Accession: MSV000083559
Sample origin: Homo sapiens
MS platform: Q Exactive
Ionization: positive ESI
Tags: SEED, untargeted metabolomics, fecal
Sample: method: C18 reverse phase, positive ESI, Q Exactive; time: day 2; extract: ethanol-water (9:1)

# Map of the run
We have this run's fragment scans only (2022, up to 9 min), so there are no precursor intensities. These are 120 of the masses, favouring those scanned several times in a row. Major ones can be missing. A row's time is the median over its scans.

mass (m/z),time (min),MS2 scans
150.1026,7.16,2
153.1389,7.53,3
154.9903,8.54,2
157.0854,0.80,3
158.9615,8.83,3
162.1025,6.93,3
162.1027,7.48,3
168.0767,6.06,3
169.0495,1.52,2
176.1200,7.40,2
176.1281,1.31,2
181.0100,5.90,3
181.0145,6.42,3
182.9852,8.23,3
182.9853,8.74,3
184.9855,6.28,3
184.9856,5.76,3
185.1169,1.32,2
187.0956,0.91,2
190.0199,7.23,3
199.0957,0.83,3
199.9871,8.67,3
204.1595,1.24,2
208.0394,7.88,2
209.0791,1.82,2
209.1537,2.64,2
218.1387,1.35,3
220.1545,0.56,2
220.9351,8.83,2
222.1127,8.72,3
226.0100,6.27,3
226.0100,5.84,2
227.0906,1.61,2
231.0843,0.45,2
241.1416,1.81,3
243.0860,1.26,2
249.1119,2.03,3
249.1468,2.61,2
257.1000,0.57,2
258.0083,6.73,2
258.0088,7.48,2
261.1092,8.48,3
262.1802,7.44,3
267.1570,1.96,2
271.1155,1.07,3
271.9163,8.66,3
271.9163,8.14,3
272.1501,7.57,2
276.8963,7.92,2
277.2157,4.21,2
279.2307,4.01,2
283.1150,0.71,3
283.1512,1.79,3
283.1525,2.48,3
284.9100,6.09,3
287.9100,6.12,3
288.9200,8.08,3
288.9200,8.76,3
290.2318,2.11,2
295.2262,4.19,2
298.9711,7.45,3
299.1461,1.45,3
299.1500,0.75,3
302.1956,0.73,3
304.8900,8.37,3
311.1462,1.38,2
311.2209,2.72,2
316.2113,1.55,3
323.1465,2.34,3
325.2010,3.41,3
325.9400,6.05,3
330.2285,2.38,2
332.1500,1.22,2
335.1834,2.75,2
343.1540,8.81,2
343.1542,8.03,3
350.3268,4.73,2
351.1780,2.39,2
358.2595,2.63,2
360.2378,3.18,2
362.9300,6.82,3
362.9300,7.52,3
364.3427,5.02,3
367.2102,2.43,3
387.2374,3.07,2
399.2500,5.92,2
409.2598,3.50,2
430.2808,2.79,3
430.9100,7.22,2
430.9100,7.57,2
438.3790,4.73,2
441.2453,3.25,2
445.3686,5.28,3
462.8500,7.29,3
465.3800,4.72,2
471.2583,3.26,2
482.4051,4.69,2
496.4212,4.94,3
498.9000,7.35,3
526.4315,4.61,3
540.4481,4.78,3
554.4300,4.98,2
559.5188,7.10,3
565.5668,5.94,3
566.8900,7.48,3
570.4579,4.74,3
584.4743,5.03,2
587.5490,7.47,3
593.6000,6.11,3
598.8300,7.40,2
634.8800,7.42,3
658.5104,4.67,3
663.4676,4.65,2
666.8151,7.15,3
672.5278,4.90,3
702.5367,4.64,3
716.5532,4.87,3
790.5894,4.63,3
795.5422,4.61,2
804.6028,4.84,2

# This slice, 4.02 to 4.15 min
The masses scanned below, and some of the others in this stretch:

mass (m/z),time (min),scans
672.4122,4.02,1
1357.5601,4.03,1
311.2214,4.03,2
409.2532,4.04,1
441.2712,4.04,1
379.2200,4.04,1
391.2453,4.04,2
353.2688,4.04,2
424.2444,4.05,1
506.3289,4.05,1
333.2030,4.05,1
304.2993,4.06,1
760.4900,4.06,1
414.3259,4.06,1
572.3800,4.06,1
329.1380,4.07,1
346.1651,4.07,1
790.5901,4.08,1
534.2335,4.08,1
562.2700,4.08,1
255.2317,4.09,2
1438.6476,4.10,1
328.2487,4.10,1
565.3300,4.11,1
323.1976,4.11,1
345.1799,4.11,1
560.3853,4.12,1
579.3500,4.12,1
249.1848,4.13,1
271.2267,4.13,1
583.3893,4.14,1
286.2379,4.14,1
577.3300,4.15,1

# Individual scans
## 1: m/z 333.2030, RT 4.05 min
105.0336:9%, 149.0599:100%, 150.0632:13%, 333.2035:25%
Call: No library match. Candidate ion formulas, none certain: C15H29N2O6+ 0.25.

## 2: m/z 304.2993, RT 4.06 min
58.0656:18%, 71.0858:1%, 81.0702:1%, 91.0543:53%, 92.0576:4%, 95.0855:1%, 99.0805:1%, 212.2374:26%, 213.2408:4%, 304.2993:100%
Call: Tentatively Benzododecinium, CCCCCCCCCCCC[N+](C)(C)Cc1ccccc1 or a related isomer (C21H38N, [M]+). Likely class: Benzene and substituted derivatives.
Assigned peaks:
- 58.0656 = C3H8N+
- 91.0543 = C7H7+
- 212.2374 = C14H30N+ loss of C7H8
- 304.2993 = C21H38N+ (precursor)

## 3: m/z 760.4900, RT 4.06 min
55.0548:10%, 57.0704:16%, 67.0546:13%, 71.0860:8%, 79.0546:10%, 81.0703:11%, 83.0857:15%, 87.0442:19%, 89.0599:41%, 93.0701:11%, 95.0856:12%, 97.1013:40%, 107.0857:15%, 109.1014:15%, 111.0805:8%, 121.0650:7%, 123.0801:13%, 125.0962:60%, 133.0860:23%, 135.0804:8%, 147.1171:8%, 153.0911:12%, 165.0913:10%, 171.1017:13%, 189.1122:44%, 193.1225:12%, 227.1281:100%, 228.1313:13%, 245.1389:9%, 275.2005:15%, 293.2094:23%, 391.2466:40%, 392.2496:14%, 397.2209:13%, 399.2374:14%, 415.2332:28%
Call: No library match. No confident formula. By mass alone: 147.1171 C11H15+, 109.1014 C8H13+, 107.0857 C8H11+, 97.1013 C7H13+, 95.0856 C7H11+, 93.0701 C7H9+, 89.0599 C4H9O2+, 87.0442 C4H7O2+, 83.0857 C6H11+, 81.0703 C6H9+, 79.0546 C6H7+, 71.0860 C5H11+, 67.0546 C5H7+, 57.0704 C4H9+, 55.0548 C4H7+. Often a marker: 89.0599 (polyethylene glycol unit); isomers are possible.

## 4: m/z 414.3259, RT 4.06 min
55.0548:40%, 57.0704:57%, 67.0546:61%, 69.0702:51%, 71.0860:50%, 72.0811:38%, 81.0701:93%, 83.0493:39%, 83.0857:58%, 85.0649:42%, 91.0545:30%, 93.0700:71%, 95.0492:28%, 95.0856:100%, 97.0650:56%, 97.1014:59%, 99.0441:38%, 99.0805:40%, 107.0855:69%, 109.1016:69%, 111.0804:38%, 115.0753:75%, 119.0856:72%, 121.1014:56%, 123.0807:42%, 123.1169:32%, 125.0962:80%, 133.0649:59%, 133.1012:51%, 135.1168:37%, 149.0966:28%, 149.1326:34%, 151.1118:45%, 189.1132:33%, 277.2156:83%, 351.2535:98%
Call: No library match. No confident formula. By mass alone: 149.1326 C11H17+, 149.0966 C10H13O+, 135.1168 C10H15+, 133.1012 C10H13+, 123.1169 C9H15+, 121.1014 C9H13+, 119.0856 C9H11+, 109.1016 C8H13+, 107.0855 C8H11+, 97.1014 C7H13+, 95.0856 C7H11+, 93.0700 C7H9+, 91.0545 C7H7+, 83.0857 C6H11+, 81.0701 C6H9+, 72.0811 C4H10N+, 71.0860 C5H11+, 69.0702 C5H9+, 67.0546 C5H7+, 57.0704 C4H9+, 55.0548 C4H7+. Often a marker: 91.0545 (benzyl or tropylium); isomers are possible.

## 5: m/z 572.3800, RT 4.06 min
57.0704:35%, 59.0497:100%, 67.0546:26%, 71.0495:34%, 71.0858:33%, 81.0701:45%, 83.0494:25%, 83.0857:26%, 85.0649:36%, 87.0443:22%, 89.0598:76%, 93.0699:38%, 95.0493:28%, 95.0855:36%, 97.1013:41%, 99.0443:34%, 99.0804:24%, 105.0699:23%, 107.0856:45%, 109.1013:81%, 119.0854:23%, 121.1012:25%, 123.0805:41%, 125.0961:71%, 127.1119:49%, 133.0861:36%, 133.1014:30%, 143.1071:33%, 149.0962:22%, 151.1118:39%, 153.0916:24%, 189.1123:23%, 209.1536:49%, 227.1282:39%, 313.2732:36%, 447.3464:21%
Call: Best ion formula, uncertain: C30H54NO9+. Another ion of the same compound would help confirm this.
Assigned peaks:
- 57.0704 = C4H9+
- 59.0497 = C3H7O+
- 67.0546 = C5H7+
- 71.0495 = C4H7O+
- 71.0858 = C5H11+
- 81.0701 = C6H9+
- 83.0494 = C5H7O+
- 83.0857 = C6H11+
- 85.0649 = C5H9O+
- 87.0443 = C4H7O2+
- 89.0598 = C4H9O2+
- 93.0699 = C7H9+
- 95.0493 = C6H7O+
- 95.0855 = C7H11+
- 97.1013 = C7H13+
- 99.0443 = C5H7O2+
- 99.0804 = C6H11O+
- 105.0699 = C8H9+
- 107.0856 = C8H11+
- 109.1013 = C8H13+
- 119.0854 = C9H11+
- 121.1012 = C9H13+
- 123.0805 = C8H11O+
- 125.0961 = C8H13O+
- 127.1119 = C8H15O+
- 133.0861 = C6H13O3+
- 133.1014 = C10H13+
- 143.1071 = C8H15O2+
- 149.0962 = C10H13O+
- 151.1118 = C10H15O+
- 153.0916 = C9H13O2+
- 189.1123 = C9H17O4+
- 209.1536 = C13H21O2+
- 227.1282 = C12H19O4+
- 313.2732 = C19H37O3+
- 447.3464 = C28H47O4+

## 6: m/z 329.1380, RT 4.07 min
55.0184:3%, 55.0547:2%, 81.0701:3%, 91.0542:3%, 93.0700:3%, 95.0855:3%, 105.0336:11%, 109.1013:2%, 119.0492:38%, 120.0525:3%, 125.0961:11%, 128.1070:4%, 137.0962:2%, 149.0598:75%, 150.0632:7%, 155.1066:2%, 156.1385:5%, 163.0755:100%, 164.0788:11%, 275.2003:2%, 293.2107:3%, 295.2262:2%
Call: Tentatively 2-(2-benzoyloxyethoxy)ethyl 4-methylbenzoate, Cc1ccc(C(=O)OCCOCCOC(=O)c2ccccc2)cc1 (C19H20O5, [M+H]+). Likely class: Benzene and substituted derivatives.
Assigned peaks:
- 105.0336 = C7H5O+
- 119.0492 = C8H7O+
- 125.0961 = C8H13O+
- 149.0598 = C9H9O2+
- 163.0755 = C10H11O2+
Structure candidates for C19H20O5 [M+H]+, most likely first:
- 2-(2-benzoyloxyethoxy)ethyl 4-methylbenzoate, Cc1ccc(C(=O)OCCOCCOC(=O)c2ccccc2)cc1: 60%
- none of these: 40%

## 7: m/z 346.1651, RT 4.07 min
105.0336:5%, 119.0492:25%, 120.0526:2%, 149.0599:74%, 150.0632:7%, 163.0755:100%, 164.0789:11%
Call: Elutes with scan 6, and together they fit one molecule, C19H20O5, as [M+H]+ there and [M+NH4]+ here. Tentatively 2-(2-benzoyloxyethoxy)ethyl 4-methylbenzoate, Cc1ccc(C(=O)OCCOCCOC(=O)c2ccccc2)cc1 or a related isomer (C19H20O5, [M+NH4]+).
Assigned peaks:
- 105.0336 = C7H5O+
- 119.0492 = C8H7O+
- 149.0599 = C9H9O2+
- 163.0755 = C10H11O2+
Structure candidates for C19H20O5 [M+NH4]+, most likely first:
- 2-(2-benzoyloxyethoxy)ethyl 4-methylbenzoate, Cc1ccc(C(=O)OCCOCCOC(=O)c2ccccc2)cc1: 39%
- Cc1cccc(C(=O)OCCOCCOC(=O)c2ccccc2)c1 (in silico): 4%
- none of these: 57%

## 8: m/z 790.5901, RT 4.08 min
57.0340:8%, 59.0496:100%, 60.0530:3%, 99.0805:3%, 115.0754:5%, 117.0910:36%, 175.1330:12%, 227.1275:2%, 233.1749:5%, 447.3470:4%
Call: Likely CC(O)COC(C)COC(C)COC(C)COC(C)COC(C)COC(C)COC(C)COC(C)COC(C)COC(C)COC(C)COC(C)CO (C39H80O14, [M+NH4]+). Likely class: Organooxygen compounds.
Assigned peaks:
- 57.0340 = C3H5O+
- 59.0496 = C3H7O+
- 115.0754 = C6H11O2+
- 117.0910 = C6H13O2+
- 175.1330 = C9H19O3+
- 233.1749 = C12H25O4+
Structure candidates for C39H80O14 [M+NH4]+, most likely first:
- CC(O)COC(C)COC(C)COC(C)COC(C)COC(C)COC(C)COC(C)COC(C)COC(C)COC(C)COC(C)COC(C)CO: 77%
- none of these: 23%

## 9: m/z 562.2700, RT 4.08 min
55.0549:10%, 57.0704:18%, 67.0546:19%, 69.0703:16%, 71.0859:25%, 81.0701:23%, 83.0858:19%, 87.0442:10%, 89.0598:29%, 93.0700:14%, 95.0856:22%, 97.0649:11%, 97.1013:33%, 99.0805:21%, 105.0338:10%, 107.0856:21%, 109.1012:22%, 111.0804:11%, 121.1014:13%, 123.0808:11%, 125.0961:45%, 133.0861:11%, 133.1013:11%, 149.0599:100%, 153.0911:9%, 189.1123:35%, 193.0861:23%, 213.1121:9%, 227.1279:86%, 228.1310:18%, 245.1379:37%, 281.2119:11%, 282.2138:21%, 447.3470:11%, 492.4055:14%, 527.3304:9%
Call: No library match. No confident formula. By mass alone: 133.1013 C10H13+, 123.0808 C8H11O+, 121.1014 C9H13+, 109.1012 C8H13+, 107.0856 C8H11+, 97.1013 C7H13+, 95.0856 C7H11+, 93.0700 C7H9+, 89.0598 C4H9O2+, 87.0442 C4H7O2+, 83.0858 C6H11+, 81.0701 C6H9+, 71.0859 C5H11+, 69.0703 C5H9+, 67.0546 C5H7+, 57.0704 C4H9+, 55.0549 C4H7+. Often a marker: 89.0598 (polyethylene glycol unit); isomers are possible.

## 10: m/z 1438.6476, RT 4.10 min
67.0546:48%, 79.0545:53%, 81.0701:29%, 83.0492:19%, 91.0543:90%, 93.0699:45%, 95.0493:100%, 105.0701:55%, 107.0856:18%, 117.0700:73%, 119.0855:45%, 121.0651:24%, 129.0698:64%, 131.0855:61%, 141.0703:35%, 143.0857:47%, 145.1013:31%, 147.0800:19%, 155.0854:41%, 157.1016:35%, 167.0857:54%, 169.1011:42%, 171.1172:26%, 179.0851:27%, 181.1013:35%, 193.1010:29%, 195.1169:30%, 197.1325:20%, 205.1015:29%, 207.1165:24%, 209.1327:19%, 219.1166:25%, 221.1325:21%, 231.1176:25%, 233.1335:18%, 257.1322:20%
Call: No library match. No confident formula. By mass alone: 171.1172 C13H15+, 169.1011 C13H13+, 157.1016 C12H13+, 155.0854 C12H11+, 145.1013 C11H13+, 143.0857 C11H11+, 141.0703 C11H9+, 131.0855 C10H11+, 129.0698 C10H9+, 119.0855 C9H11+, 117.0700 C9H9+, 107.0856 C8H11+, 105.0701 C8H9+, 93.0699 C7H9+, 91.0543 C7H7+, 81.0701 C6H9+, 79.0545 C6H7+, 67.0546 C5H7+. Often a marker: 91.0543 (benzyl or tropylium); isomers are possible.

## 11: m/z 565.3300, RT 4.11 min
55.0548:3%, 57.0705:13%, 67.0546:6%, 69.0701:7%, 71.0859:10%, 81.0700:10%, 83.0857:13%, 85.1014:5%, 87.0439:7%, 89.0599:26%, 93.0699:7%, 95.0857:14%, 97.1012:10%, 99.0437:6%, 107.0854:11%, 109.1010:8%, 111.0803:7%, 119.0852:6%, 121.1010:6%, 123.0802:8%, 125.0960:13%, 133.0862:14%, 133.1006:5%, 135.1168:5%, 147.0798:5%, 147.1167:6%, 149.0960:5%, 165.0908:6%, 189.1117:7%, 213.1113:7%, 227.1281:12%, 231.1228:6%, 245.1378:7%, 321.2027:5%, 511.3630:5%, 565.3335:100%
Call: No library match. Candidate ion formulas, none certain: C31H50O7P+ 0.40. By mass alone: 147.1167 C11H15+, 135.1168 C10H15+, 133.1006 C10H13+, 121.1010 C9H13+, 119.0852 C9H11+, 109.1010 C8H13+, 107.0854 C8H11+, 97.1012 C7H13+, 95.0857 C7H11+, 93.0699 C7H9+, 89.0599 C4H9O2+, 87.0439 C4H7O2+, 85.1014 C6H13+, 83.0857 C6H11+, 81.0700 C6H9+, 71.0859 C5H11+, 69.0701 C5H9+, 67.0546 C5H7+, 57.0705 C4H9+, 55.0548 C4H7+. Often a marker: 89.0599 (polyethylene glycol unit); isomers are possible.

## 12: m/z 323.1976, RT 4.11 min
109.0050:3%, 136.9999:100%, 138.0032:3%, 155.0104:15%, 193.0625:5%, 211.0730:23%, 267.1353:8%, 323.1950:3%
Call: Likely butyl 3-dibutoxyphosphorylpropanoate, CCCCOC(=O)CCP(=O)(OCCCC)OCCCC (C15H31O5P, [M+H]+). Likely class: Organic phosphonic acids and derivatives.
Assigned peaks:
- 136.9999 = C3H6O4P+
- 155.0104 = C3H8O5P+
- 193.0625 = C7H14O4P+
- 211.0730 = C7H16O5P+
- 267.1353 = C11H24O5P+ loss of C4H8
- 323.1950 = C15H32O5P+ (precursor)
Structure candidates for C15H31O5P [M+H]+, most likely first:
- butyl 3-dibutoxyphosphorylpropanoate, CCCCOC(=O)CCP(=O)(OCCCC)OCCCC: 73%
- none of these: 27%

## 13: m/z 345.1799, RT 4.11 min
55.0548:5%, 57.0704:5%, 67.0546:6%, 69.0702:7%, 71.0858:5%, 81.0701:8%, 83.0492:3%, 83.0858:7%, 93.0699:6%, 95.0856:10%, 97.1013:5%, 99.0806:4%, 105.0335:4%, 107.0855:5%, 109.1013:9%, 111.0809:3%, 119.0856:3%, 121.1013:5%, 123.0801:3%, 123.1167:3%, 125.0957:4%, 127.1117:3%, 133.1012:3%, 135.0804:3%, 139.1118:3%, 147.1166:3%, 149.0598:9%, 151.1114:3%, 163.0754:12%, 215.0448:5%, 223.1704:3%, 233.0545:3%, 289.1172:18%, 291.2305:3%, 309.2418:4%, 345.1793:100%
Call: Comes out with scan 12, and the two masses fit one molecule, C15H31O5P, as [M+H]+ there and [M+Na]+ here. Tentatively butyl 3-dibutoxyphosphorylpropanoate, CCCCOC(=O)CCP(=O)(OCCCC)OCCCC (C15H31O5P, [M+Na]+). Likely class: Organic phosphonic acids and derivatives. Another ion of the same compound would help confirm this.
Assigned peaks:
- 55.0548 = C4H7+
- 57.0704 = C4H9+
- 67.0546 = C5H7+
- 69.0702 = C5H9+
- 71.0858 = C5H11+
- 81.0701 = C6H9+
- 83.0492 = C5H7O+
- 83.0858 = C6H11+
- 93.0699 = C7H9+
- 95.0856 = C7H11+
- 97.1013 = C7H13+
- 99.0806 = C6H11O+
- 105.0335 = C7H5O+
- 107.0855 = C8H11+
- 109.1013 = C8H13+
- 111.0809 = C7H11O+
- 119.0856 = C9H11+
- 121.1013 = C9H13+
- 123.0801 = C8H11O+
- 123.1167 = C9H15+
- 125.0957 = C8H13O+
- 127.1117 = C8H15O+
- 133.1012 = C10H13+
- 135.0804 = C9H11O+
- 139.1118 = C9H15O+
- 147.1166 = C11H15+
- 149.0598 = C9H9O2+
- 151.1114 = C10H15O+
- 163.0754 = C10H11O2+
- 215.0448 = C7H13NaO4P+
- 223.1704 = C14H23O2+
- 233.0545 = C7H15NaO5P+
- 289.1172 = C11H23NaO5P+ loss of C4H8
- 345.1793 = C15H31NaO5P+ (precursor)

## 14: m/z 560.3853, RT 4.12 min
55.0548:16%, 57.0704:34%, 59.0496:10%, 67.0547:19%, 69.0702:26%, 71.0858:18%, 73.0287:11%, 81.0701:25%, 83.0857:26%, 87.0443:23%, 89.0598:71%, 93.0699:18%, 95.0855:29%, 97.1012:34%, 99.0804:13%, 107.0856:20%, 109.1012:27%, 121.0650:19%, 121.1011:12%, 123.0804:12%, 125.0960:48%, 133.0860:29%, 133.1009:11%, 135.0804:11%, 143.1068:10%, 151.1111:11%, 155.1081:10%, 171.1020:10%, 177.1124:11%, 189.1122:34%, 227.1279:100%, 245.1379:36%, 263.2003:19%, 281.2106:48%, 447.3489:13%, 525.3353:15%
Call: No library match. No confident formula. By mass alone: 133.1009 C10H13+, 121.1011 C9H13+, 109.1012 C8H13+, 107.0856 C8H11+, 97.1012 C7H13+, 95.0855 C7H11+, 93.0699 C7H9+, 89.0598 C4H9O2+, 87.0443 C4H7O2+, 83.0857 C6H11+, 81.0701 C6H9+, 73.0287 C3H5O2+, 71.0858 C5H11+, 69.0702 C5H9+, 67.0547 C5H7+, 59.0496 C3H7O+, 57.0704 C4H9+, 55.0548 C4H7+. Often a marker: 89.0598 (polyethylene glycol unit); isomers are possible.

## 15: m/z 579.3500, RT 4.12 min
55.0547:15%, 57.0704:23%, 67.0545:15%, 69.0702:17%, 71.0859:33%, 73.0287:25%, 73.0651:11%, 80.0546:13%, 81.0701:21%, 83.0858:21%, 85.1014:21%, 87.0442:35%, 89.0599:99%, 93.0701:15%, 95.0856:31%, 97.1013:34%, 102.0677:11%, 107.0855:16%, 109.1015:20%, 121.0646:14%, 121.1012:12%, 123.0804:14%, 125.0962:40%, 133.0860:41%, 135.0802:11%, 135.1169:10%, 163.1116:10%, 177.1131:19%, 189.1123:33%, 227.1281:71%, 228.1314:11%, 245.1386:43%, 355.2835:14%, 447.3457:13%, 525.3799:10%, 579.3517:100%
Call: Best ion formula, uncertain: C30H52NaO9+. Another ion of the same compound would help confirm this.
Assigned peaks:
- 55.0547 = C4H7+
- 57.0704 = C4H9+
- 67.0545 = C5H7+
- 69.0702 = C5H9+
- 71.0859 = C5H11+
- 73.0287 = C3H5O2+
- 73.0651 = C4H9O+
- 81.0701 = C6H9+
- 83.0858 = C6H11+
- 85.1014 = C6H13+
- 87.0442 = C4H7O2+
- 89.0599 = C4H9O2+
- 93.0701 = C7H9+
- 95.0856 = C7H11+
- 97.1013 = C7H13+
- 107.0855 = C8H11+
- 109.1015 = C8H13+
- 121.0646 = C8H9O+
- 121.1012 = C9H13+
- 123.0804 = C8H11O+
- 125.0962 = C8H13O+
- 133.0860 = C6H13O3+
- 135.0802 = C9H11O+
- 135.1169 = C10H15+
- 163.1116 = C11H15O+
- 177.1131 = C8H17O4+
- 189.1123 = C9H17O4+
- 227.1281 = C12H19O4+
- 245.1386 = C12H21O5+
- 579.3517 = C30H52NaO9+ (precursor)

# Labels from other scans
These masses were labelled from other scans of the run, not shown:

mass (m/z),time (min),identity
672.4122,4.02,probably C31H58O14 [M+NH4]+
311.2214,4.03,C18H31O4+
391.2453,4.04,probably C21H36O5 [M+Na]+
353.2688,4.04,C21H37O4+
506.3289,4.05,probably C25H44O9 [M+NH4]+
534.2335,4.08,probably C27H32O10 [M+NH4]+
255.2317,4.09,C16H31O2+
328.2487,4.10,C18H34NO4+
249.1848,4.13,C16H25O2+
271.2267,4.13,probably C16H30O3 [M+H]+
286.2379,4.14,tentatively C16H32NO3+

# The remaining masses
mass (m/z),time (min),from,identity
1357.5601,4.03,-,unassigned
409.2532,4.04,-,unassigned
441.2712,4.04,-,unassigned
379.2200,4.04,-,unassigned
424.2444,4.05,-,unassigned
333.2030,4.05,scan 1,unassigned
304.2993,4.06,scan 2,"tentatively Benzododecinium or an isomer, C21H38N [M]+, usually a lab contaminant"
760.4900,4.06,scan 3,unassigned
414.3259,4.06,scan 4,unassigned
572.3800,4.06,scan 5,tentatively C30H54NO9+
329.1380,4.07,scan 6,"tentatively 2-(2-benzoyloxyethoxy)ethyl 4-methylbenzoate, C19H20O5 [M+H]+, usually a lab contaminant"
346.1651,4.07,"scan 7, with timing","probably [M+NH4]+ of the molecule that gives 329.1380 (tentatively 2-(2-benzoyloxyethoxy)ethyl 4-methylbenzoate), usually a lab contaminant"
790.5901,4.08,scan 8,"likely CC(O)COC(C)COC(C)COC(C)COC(C)COC(C)COC(C)COC(C)COC(C)COC(C)COC(C)COC(C)COC(C)CO, C39H80O14 [M+NH4]+, usually a lab contaminant"
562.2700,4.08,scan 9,unassigned
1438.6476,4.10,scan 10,unassigned
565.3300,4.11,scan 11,unassigned
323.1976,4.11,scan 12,"likely butyl 3-dibutoxyphosphorylpropanoate, C15H31O5P [M+H]+, usually a lab contaminant"
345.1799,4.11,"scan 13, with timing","probably [M+Na]+ of the molecule that gives 323.1976 (likely butyl 3-dibutoxyphosphorylpropanoate), usually a lab contaminant"
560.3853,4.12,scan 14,unassigned
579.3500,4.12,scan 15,tentatively C30H52NaO9+
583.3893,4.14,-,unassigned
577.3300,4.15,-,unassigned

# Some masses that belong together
- At 4.07 min, 2 masses probably come from one molecule, tentatively 2-(2-benzoyloxyethoxy)ethyl 4-methylbenzoate (C19H20O5), usually a lab contaminant: 329.1380 [M+H]+ and 346.1651 [M+NH4]+.
- At 4.11 min, 2 masses probably come from one molecule, likely butyl 3-dibutoxyphosphorylpropanoate (C15H31O5P), usually a lab contaminant: 323.1976 [M+H]+ and 345.1799 [M+Na]+.